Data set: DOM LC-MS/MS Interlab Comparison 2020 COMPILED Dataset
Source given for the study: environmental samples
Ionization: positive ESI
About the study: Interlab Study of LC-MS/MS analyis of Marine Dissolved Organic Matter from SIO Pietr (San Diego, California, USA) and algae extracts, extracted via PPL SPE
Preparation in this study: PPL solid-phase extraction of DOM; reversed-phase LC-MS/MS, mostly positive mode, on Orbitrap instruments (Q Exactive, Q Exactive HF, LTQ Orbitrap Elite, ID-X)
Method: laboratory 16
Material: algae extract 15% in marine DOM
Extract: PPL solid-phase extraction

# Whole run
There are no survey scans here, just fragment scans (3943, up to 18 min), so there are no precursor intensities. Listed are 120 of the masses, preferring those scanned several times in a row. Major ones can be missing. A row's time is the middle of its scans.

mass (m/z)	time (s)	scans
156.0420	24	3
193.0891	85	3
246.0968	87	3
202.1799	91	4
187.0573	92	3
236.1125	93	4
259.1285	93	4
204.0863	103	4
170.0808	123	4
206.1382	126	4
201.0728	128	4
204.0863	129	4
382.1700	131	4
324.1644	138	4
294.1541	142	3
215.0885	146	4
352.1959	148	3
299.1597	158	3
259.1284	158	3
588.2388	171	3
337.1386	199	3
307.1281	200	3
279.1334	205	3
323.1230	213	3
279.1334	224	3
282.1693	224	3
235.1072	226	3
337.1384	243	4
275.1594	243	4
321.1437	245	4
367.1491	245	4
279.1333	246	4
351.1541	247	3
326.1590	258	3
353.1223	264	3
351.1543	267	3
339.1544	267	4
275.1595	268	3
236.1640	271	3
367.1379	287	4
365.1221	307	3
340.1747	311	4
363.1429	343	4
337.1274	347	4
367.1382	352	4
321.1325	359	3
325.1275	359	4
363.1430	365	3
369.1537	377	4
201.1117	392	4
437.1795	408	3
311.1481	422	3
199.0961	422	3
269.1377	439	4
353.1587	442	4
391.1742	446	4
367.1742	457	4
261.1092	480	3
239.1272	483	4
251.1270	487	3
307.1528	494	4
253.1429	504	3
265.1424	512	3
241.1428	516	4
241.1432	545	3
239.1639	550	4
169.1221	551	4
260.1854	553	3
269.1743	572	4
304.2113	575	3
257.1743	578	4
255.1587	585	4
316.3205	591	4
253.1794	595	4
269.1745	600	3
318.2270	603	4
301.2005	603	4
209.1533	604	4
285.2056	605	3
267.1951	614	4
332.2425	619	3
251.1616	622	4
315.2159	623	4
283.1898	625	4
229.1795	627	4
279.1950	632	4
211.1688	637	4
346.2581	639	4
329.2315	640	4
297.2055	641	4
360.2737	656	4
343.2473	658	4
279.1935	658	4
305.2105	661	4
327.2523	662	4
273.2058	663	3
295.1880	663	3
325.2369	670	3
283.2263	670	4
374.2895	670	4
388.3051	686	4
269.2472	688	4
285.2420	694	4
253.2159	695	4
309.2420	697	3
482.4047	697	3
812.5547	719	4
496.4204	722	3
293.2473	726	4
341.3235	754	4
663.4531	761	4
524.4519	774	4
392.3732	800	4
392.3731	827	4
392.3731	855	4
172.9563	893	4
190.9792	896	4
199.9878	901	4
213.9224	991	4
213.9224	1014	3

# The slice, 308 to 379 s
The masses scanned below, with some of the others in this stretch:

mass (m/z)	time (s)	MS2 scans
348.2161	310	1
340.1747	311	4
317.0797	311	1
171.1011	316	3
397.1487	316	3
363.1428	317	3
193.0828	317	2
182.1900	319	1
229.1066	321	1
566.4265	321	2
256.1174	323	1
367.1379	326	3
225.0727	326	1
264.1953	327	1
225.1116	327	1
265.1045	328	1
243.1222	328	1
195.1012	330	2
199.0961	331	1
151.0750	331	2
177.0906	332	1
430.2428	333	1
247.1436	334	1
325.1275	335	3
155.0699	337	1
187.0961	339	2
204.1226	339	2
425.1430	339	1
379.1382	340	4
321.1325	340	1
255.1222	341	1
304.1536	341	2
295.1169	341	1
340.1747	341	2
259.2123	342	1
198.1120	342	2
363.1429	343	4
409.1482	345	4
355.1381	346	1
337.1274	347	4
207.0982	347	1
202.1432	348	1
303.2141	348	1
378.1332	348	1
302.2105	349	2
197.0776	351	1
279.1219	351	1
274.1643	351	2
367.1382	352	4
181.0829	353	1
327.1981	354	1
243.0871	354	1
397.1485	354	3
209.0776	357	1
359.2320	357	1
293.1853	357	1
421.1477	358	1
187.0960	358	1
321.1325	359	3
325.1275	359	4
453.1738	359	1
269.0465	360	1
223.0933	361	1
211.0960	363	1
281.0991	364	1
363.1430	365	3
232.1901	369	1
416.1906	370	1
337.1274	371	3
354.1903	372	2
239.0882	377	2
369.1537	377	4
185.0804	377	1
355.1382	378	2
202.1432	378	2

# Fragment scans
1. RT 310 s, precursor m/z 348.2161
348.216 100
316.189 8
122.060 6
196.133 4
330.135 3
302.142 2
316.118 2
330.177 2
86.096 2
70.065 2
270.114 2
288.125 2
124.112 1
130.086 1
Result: C20H30NO4+; most likely C20H29NO4 as [M+H]+. No structure assigned. This scan alone may not settle the call.
Peak assignments: 348.216 = C20H30NO4+ precursor | 316.189 = C19H26NO3+ | 196.133 = C11H18NO2+ | 130.086 = C6H12NO2+ | 124.112 = C8H14N+ | 122.060 = C7H8NO+ | 86.096 = C5H12N+ | 70.065 = C4H8N+

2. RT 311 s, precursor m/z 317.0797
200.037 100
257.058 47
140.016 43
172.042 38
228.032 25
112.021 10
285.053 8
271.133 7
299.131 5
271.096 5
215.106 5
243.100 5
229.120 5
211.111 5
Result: C12H17N2O6S+; most likely C12H16N2O6S as [M+H]+. No structure assigned.
Peak assignments: 285.053 = C11H13N2O5S+ | 257.058 = C10H13N2O4S+ | 228.032 = C9H10NO4S+ | 200.037 = C8H10NO3S+ | 172.042 = C7H10NO2S+ | 140.016 = C6H6NOS+ | 112.021 = C5H6NS+

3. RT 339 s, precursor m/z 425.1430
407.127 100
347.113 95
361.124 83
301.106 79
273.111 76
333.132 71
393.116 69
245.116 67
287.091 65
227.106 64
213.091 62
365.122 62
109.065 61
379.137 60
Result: C20H25O10+; most likely C20H24O10 as [M+H]+. No structure assigned.
Peak assignments: 379.137 = C19H23O8+ | 365.122 = C18H21O8+ | 347.113 = C18H19O7+ | 333.132 = C18H21O6+ | 301.106 = C17H17O5+ | 287.091 = C16H15O5+ | 273.111 = C16H17O4+ | 245.116 = C15H17O3+ | 227.106 = C15H15O2+ | 213.091 = C14H13O2+ | 109.065 = C7H9O+

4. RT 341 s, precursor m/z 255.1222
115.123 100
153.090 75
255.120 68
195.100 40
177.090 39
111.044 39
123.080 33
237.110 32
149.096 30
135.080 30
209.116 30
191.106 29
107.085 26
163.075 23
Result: Losses from the precursor: CH2O2 to 209.116, C2H4O2 to 195.100, CH2O2 + H2O to 191.106, C5H8O4 to 123.080. By mass alone: 149.096 C10H13O+, 135.080 C9H11O+, 123.080 C8H11O+, 115.123 C6H15N2+, 111.044 C6H7O2+, 107.085 C8H11+.

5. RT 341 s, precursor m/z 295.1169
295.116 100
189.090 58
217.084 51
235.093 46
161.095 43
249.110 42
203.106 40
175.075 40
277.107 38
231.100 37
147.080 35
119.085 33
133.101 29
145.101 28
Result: C15H19O6+; most likely C15H18O6 as [M+H]+. No structure assigned.
Peak assignments: 295.116 = C15H19O6+ precursor | 277.107 = C15H17O5+ | 231.100 = C14H15O3+ | 203.106 = C13H15O2+ | 189.090 = C12H13O2+ | 175.075 = C11H11O2+ | 161.095 = C11H13O+ | 147.080 = C10H11O+ | 145.101 = C11H13+ | 133.101 = C10H13+ | 119.085 = C9H11+

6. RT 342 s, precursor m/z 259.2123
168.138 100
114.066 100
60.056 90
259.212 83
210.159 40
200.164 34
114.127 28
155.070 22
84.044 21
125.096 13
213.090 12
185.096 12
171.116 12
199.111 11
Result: C12H27N4O2+; most likely C12H26N4O2 as [M+H]+. No structure assigned.
Peak assignments: 259.212 = C12H27N4O2+ precursor | 210.159 = C11H20N3O+ | 200.164 = C11H22NO2+ | 168.138 = C10H18NO+ | 125.096 = C8H13O+ | 114.127 = C7H16N+ | 114.066 = C4H8N3O+ | 84.044 = C4H6NO+

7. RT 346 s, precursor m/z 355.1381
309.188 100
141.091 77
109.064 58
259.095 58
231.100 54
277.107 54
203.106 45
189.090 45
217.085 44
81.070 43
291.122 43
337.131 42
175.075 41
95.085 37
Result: C17H23O8+; most likely C17H22O8 as [M+H]+. No structure assigned.
Structure candidates for C17H22O8 [M+H]+, most likely first: COC(=O)C1C2(C)C(=O)OC(O)C2(C)C2(O)CCC3(C)OC(=O)CC132: 0.06 | COC1C(=O)OC2OC(=O)C34CC(=O)OC3CC(OC)(C(C)(C)C)C214: 0.04 | something else: 0.90
Peak assignments: 291.122 = C16H19O5+ | 277.107 = C15H17O5+ | 259.095 = C15H15O4+ | 231.100 = C14H15O3+ | 217.085 = C13H13O3+ | 203.106 = C13H15O2+ | 189.090 = C12H13O2+ | 175.075 = C11H11O2+ | 141.091 = C8H13O2+ | 109.064 = C7H9O+ | 95.085 = C7H11+ | 81.070 = C6H9+

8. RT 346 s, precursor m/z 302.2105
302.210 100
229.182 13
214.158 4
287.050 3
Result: Best ion formula, uncertain: C19H28NO2+.
Peak assignments: 302.210 = C19H28NO2+ precursor | 229.182 = C16H23N+• | 214.158 = C15H20N+

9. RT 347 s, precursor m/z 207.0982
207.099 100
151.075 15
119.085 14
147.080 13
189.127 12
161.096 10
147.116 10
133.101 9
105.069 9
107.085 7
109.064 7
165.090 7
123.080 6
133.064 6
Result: C10H16NaO3+; most likely C10H16O3 as [M+Na]+. No structure assigned. This scan alone may not settle the call.
Peak assignments: 207.099 = C10H16NaO3+ precursor | 165.090 = C10H13O2+ | 151.075 = C9H11O2+ | 147.080 = C10H11O+ | 133.101 = C10H13+ | 133.064 = C9H9O+ | 123.080 = C8H11O+ | 119.085 = C9H11+ | 109.064 = C7H9O+ | 107.085 = C8H11+ | 105.069 = C8H9+

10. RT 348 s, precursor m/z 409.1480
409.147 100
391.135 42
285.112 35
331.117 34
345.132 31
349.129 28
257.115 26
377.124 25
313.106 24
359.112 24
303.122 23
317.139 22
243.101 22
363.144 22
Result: C20H25O9+; most likely C20H24O9 as [M+H]+. No structure assigned.
Peak assignments: 409.147 = C20H25O9+ precursor | 363.144 = C19H23O7+ | 359.112 = C19H19O7+ | 345.132 = C19H21O6+ | 331.117 = C18H19O6+ | 313.106 = C18H17O5+ | 303.122 = C17H19O5+ | 285.112 = C17H17O4+ | 243.101 = C15H15O3+

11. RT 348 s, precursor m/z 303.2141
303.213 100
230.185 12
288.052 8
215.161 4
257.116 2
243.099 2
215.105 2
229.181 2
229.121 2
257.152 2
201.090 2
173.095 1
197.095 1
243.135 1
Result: Unknown.

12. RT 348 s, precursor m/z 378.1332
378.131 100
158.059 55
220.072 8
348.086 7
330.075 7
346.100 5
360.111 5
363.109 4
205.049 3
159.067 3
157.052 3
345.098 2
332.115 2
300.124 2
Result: C22H20NO5+; most likely C22H19NO5 as [M+H]+. No structure assigned.
Peak assignments: 378.131 = C22H20NO5+ precursor | 348.086 = C20H14NO5+ | 330.075 = C20H12NO4+ | 220.072 = C12H12O4+• | 205.049 = C11H9O4+ | 158.059 = C10H8NO+

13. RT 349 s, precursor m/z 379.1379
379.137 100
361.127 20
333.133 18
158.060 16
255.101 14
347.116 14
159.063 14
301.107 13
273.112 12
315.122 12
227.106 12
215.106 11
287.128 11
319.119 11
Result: The ion is C19H23O8+. This scan alone may not settle the call.
Peak assignments: 379.137 = C19H23O8+ precursor | 361.127 = C19H21O7+ | 333.133 = C18H21O6+ | 315.122 = C18H19O5+ | 301.107 = C17H17O5+ | 287.128 = C17H19O4+ | 273.112 = C16H17O4+ | 255.101 = C16H15O3+ | 227.106 = C15H15O2+ | 215.106 = C14H15O2+

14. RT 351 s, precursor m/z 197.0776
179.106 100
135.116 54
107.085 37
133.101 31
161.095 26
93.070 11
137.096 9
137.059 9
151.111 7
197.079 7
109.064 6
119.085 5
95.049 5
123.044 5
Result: Best ion formula, uncertain: C8H14NaO4+. Some main peaks are unassigned, so the spectrum may be mixed.

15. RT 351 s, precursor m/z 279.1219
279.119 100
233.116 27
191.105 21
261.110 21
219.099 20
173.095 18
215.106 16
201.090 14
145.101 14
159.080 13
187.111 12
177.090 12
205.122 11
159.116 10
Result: Losses from the precursor: H2O to 261.110, CH2O2 to 233.116, CH2O2 + H2O to 215.106, C2H2O3 to 205.122. By mass alone: 159.116 C12H15+, 145.101 C11H13+.

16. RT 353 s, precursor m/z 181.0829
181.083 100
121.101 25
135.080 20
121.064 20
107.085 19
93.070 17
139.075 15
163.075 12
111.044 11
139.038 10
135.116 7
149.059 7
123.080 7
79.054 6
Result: Best ion formula, uncertain: C8H14NaO3+.
Peak assignments: 181.083 = C8H14NaO3+ precursor | 139.075 = C8H11O2+ | 123.080 = C8H11O+ | 121.064 = C8H9O+ | 111.044 = C6H7O2+ | 107.085 = C8H11+ | 93.070 = C7H9+ | 79.054 = C6H7+

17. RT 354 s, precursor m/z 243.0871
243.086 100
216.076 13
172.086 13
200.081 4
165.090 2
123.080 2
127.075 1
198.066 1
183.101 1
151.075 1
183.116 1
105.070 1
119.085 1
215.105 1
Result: [M+H]+ of C12H10N4O2; probably lumichrome, Cc1cc2nc3[nH]c(=O)[nH]c(=O)c3nc2cc1C or a near isomer.
Peak assignments: 243.086 = C12H11N4O2+ precursor | 216.076 = C11H10N3O2+ | 200.081 = C11H10N3O+ | 198.066 = C11H8N3O+ | 172.086 = C10H10N3+ | 119.085 = C9H11+ | 105.070 = C8H9+

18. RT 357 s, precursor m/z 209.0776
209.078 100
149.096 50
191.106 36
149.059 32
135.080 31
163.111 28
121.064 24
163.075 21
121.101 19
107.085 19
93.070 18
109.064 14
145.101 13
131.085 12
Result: Best ion formula, uncertain: C9H14NaO4+.
Peak assignments: 209.078 = C9H14NaO4+ precursor | 149.059 = C9H9O2+ | 135.080 = C9H11O+ | 121.064 = C8H9O+ | 109.064 = C7H9O+ | 107.085 = C8H11+ | 93.070 = C7H9+

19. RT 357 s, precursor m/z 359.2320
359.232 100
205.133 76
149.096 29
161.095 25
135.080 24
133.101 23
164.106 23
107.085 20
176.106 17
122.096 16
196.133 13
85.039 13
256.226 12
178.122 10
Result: C21H31N2O3+; most likely C21H30N2O3 as [M+H]+. No structure assigned. This scan alone may not settle the call.
Peak assignments: 359.232 = C21H31N2O3+ precursor | 205.133 = C12H17N2O+ | 196.133 = C11H18NO2+ | 178.122 = C11H16NO+ | 176.106 = C11H14NO+ | 164.106 = C10H14NO+ | 161.095 = C11H13O+ | 149.096 = C10H13O+ | 135.080 = C9H11O+ | 133.101 = C10H13+ | 122.096 = C8H12N+ | 107.085 = C8H11+ | 85.039 = C3H5N2O+

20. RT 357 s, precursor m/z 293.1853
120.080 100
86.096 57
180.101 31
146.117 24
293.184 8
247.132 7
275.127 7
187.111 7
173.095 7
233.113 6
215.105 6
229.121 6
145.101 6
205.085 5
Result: [M+H]+ of C16H24N2O3; a weak lead is COC(=O)C(CC(C)C)NC(=O)C(N)Cc1ccccc1 or something close to it.
Structure candidates for C16H24N2O3 [M+H]+, most likely first: COC(=O)C(CC(C)C)NC(=O)C(N)Cc1ccccc1: 0.30 | something else: 0.70
Peak assignments: 293.184 = C16H25N2O3+ precursor | 247.132 = C15H19O3+ | 229.121 = C15H17O2+ | 215.105 = C14H15O2+ | 205.085 = C12H13O3+ | 187.111 = C13H15O+ | 180.101 = C10H14NO2+ | 173.095 = C12H13O+ | 146.117 = C7H16NO2+ | 145.101 = C11H13+ | 120.080 = C8H10N+ | 86.096 = C5H12N+

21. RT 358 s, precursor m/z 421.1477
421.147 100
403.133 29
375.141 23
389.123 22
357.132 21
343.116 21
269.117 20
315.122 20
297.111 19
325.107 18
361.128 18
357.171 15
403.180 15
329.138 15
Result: The ion is C21H25O9+. This scan alone may not settle the call.
Peak assignments: 421.147 = C21H25O9+ precursor | 389.123 = C20H21O8+ | 361.128 = C19H21O7+ | 357.132 = C20H21O6+ | 329.138 = C19H21O5+ | 325.107 = C19H17O5+ | 315.122 = C18H19O5+ | 297.111 = C18H17O4+ | 269.117 = C17H17O3+

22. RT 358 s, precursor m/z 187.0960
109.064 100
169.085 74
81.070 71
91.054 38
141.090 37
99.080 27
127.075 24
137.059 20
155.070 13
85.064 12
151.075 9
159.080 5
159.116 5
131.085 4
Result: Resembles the [M+H]+ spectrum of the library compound (CC=CC(CC(=O)O)CC(=O)O, m/z 173.0808); the precursor differs by +CH2. 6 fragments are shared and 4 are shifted. Likely C9H14O4, observed as [M+H]+. The scaffold is a hypothesis.
Peak assignments: 169.085 = C9H13O3+ | 155.070 = C8H11O3+ | 151.075 = C9H11O2+ | 141.090 = C8H13O2+ | 137.059 = C8H9O2+ | 127.075 = C7H11O2+ | 109.064 = C7H9O+ | 99.080 = C6H11O+ | 91.054 = C7H7+ | 85.064 = C5H9O+ | 81.070 = C6H9+

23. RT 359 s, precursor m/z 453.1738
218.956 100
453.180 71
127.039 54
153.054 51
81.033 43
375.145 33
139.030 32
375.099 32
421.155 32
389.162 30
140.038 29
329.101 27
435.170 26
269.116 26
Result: By mass alone: 153.054 C8H9O3+, 127.039 C6H7O3+, 81.033 C5H5O+.

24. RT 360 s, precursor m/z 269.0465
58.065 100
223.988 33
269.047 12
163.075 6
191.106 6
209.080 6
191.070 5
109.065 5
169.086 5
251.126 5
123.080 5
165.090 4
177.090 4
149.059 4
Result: Losses from the precursor: C2H7N to 223.988. By mass alone: 109.065 C7H9O+, 58.065 C3H8N+.

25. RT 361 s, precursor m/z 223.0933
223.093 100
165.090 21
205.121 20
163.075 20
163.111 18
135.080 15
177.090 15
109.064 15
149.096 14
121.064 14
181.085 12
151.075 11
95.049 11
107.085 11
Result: C10H16NaO4+; most likely C10H16O4 as [M+Na]+. No structure assigned.
Peak assignments: 223.093 = C10H16NaO4+ precursor | 181.085 = C10H13O3+ | 165.090 = C10H13O2+ | 163.075 = C10H11O2+ | 151.075 = C9H11O2+ | 149.096 = C10H13O+ | 135.080 = C9H11O+ | 121.064 = C8H9O+ | 109.064 = C7H9O+ | 107.085 = C8H11+ | 95.049 = C6H7O+

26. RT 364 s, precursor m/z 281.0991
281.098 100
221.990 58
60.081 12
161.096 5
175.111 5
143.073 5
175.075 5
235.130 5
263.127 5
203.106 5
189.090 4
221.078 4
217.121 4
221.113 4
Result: The ion is C12H18NaO6+. Another ion of the same compound would help confirm this.

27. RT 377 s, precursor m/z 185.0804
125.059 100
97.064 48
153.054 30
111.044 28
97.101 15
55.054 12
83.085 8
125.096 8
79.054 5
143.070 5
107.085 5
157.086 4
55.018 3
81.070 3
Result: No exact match. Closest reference: Penicillic acid, C=C(C)C(=O)C(=CC(=O)O)OC ([M+H]+ 171.0652), shifted by +14.0157 (+CH2). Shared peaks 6, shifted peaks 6. Likely C9H12O4, observed as [M+H]+. Treat the relationship as a lead only.
Peak assignments: 157.086 = C8H13O3+ | 153.054 = C8H9O3+ | 143.070 = C7H11O3+ | 125.059 = C7H9O2+ | 111.044 = C6H7O2+ | 107.085 = C8H11+ | 97.101 = C7H13+ | 97.064 = C6H9O+ | 83.085 = C6H11+ | 81.070 = C6H9+ | 79.054 = C6H7+ | 55.054 = C4H7+

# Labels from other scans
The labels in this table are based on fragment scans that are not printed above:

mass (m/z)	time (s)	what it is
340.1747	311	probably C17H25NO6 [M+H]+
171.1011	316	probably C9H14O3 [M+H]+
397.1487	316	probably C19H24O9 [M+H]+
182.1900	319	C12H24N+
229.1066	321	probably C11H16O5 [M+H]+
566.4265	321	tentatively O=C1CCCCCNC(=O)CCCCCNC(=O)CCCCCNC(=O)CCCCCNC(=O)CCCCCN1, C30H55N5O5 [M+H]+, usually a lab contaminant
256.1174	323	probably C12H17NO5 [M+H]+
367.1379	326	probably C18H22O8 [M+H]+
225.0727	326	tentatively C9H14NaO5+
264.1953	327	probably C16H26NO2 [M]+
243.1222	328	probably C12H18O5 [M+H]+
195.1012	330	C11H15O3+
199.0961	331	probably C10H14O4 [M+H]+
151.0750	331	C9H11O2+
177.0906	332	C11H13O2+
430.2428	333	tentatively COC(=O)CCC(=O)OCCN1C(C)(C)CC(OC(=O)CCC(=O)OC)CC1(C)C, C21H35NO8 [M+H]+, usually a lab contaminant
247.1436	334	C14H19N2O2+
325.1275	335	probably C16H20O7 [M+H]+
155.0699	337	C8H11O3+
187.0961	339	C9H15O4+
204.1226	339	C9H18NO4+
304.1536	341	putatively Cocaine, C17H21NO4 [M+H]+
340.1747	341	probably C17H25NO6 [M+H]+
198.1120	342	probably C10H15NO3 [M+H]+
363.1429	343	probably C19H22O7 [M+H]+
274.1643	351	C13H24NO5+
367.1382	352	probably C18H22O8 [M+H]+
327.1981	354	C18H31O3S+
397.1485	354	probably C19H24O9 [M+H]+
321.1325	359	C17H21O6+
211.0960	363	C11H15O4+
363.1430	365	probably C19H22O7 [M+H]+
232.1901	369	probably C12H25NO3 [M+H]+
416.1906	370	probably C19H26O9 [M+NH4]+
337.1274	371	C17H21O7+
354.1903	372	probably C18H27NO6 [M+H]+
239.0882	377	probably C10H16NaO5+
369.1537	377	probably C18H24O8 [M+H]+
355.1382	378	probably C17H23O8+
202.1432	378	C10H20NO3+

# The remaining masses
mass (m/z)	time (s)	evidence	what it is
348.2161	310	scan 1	probably C20H29NO4 [M+H]+
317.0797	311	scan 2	probably C12H16N2O6S [M+H]+
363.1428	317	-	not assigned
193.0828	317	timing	probably [M+Na]+ of the molecule that gives 171.1011 (C9H14O3)
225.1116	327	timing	probably [M+H-H2O]+ of the molecule that gives 243.1222 (C12H18O5)
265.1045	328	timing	probably [M+Na]+ of the molecule that gives 243.1222 (C12H18O5)
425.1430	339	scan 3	probably C20H24O10 [M+H]+
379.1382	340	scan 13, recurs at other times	probably C19H23O8+ (perhaps background, or a peak's tail)
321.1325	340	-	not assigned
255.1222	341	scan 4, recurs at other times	not assigned (perhaps background, or a peak's tail)
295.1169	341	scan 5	probably C15H18O6 [M+H]+
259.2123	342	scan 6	probably C12H26N4O2 [M+H]+
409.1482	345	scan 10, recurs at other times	probably C20H24O9 [M+H]+ (perhaps background, or a peak's tail)
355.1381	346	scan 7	probably C17H22O8 [M+H]+
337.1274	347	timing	probably [M+H-H2O]+ of the molecule that gives 355.1381 (C17H22O8)
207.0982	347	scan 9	probably C10H16O3 [M+Na]+
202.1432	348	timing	probably [M+NH4]+ of the molecule that gives 207.0982 (C10H16O3)
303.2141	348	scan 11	not assigned
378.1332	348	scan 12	probably C22H19NO5 [M+H]+
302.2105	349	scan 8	tentatively C19H28NO2+
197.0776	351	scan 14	tentatively C8H14NaO4+ (the spectrum may be mixed)
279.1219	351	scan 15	not assigned
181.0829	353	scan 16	tentatively C8H14NaO3+
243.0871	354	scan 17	likely lumichrome or an isomer, C12H10N4O2 [M+H]+
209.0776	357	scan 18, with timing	probably [M+Na]+ of the molecule that gives 187.0960 (C9H14O4)
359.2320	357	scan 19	probably C21H30N2O3 [M+H]+
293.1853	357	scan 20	tentatively COC(=O)C(CC(C)C)NC(=O)C(N)Cc1ccccc1 or an isomer, C16H24N2O3 [M+H]+
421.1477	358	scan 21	probably C21H25O9+
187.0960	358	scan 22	probably C9H14O4 [M+H]+
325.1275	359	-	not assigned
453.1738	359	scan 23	not assigned
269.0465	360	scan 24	not assigned
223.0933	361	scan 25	probably C10H16O4 [M+Na]+
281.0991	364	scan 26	probably C12H18NaO6+
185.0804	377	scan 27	probably C9H12O4 [M+H]+

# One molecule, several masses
- At 316 s, 2 masses probably come from one molecule, C9H14O3: 171.1011 [M+H]+ and 193.0828 [M+Na]+.
- At 328 s, 3 masses probably come from one molecule, C12H18O5: 243.1222 [M+H]+, 265.1045 [M+Na]+ and 225.1116 [M+H-H2O]+.
- At 346 s, 2 masses probably come from one molecule, C17H22O8: 355.1381 [M+H]+ and 337.1274 [M+H-H2O]+.
- At 347 s, 2 masses probably come from one molecule, C10H16O3: 207.0982 [M+Na]+ and 202.1432 [M+NH4]+.
- At 358 s, 2 masses probably come from one molecule, C9H14O4: 187.0960 [M+H]+ and 209.0776 [M+Na]+.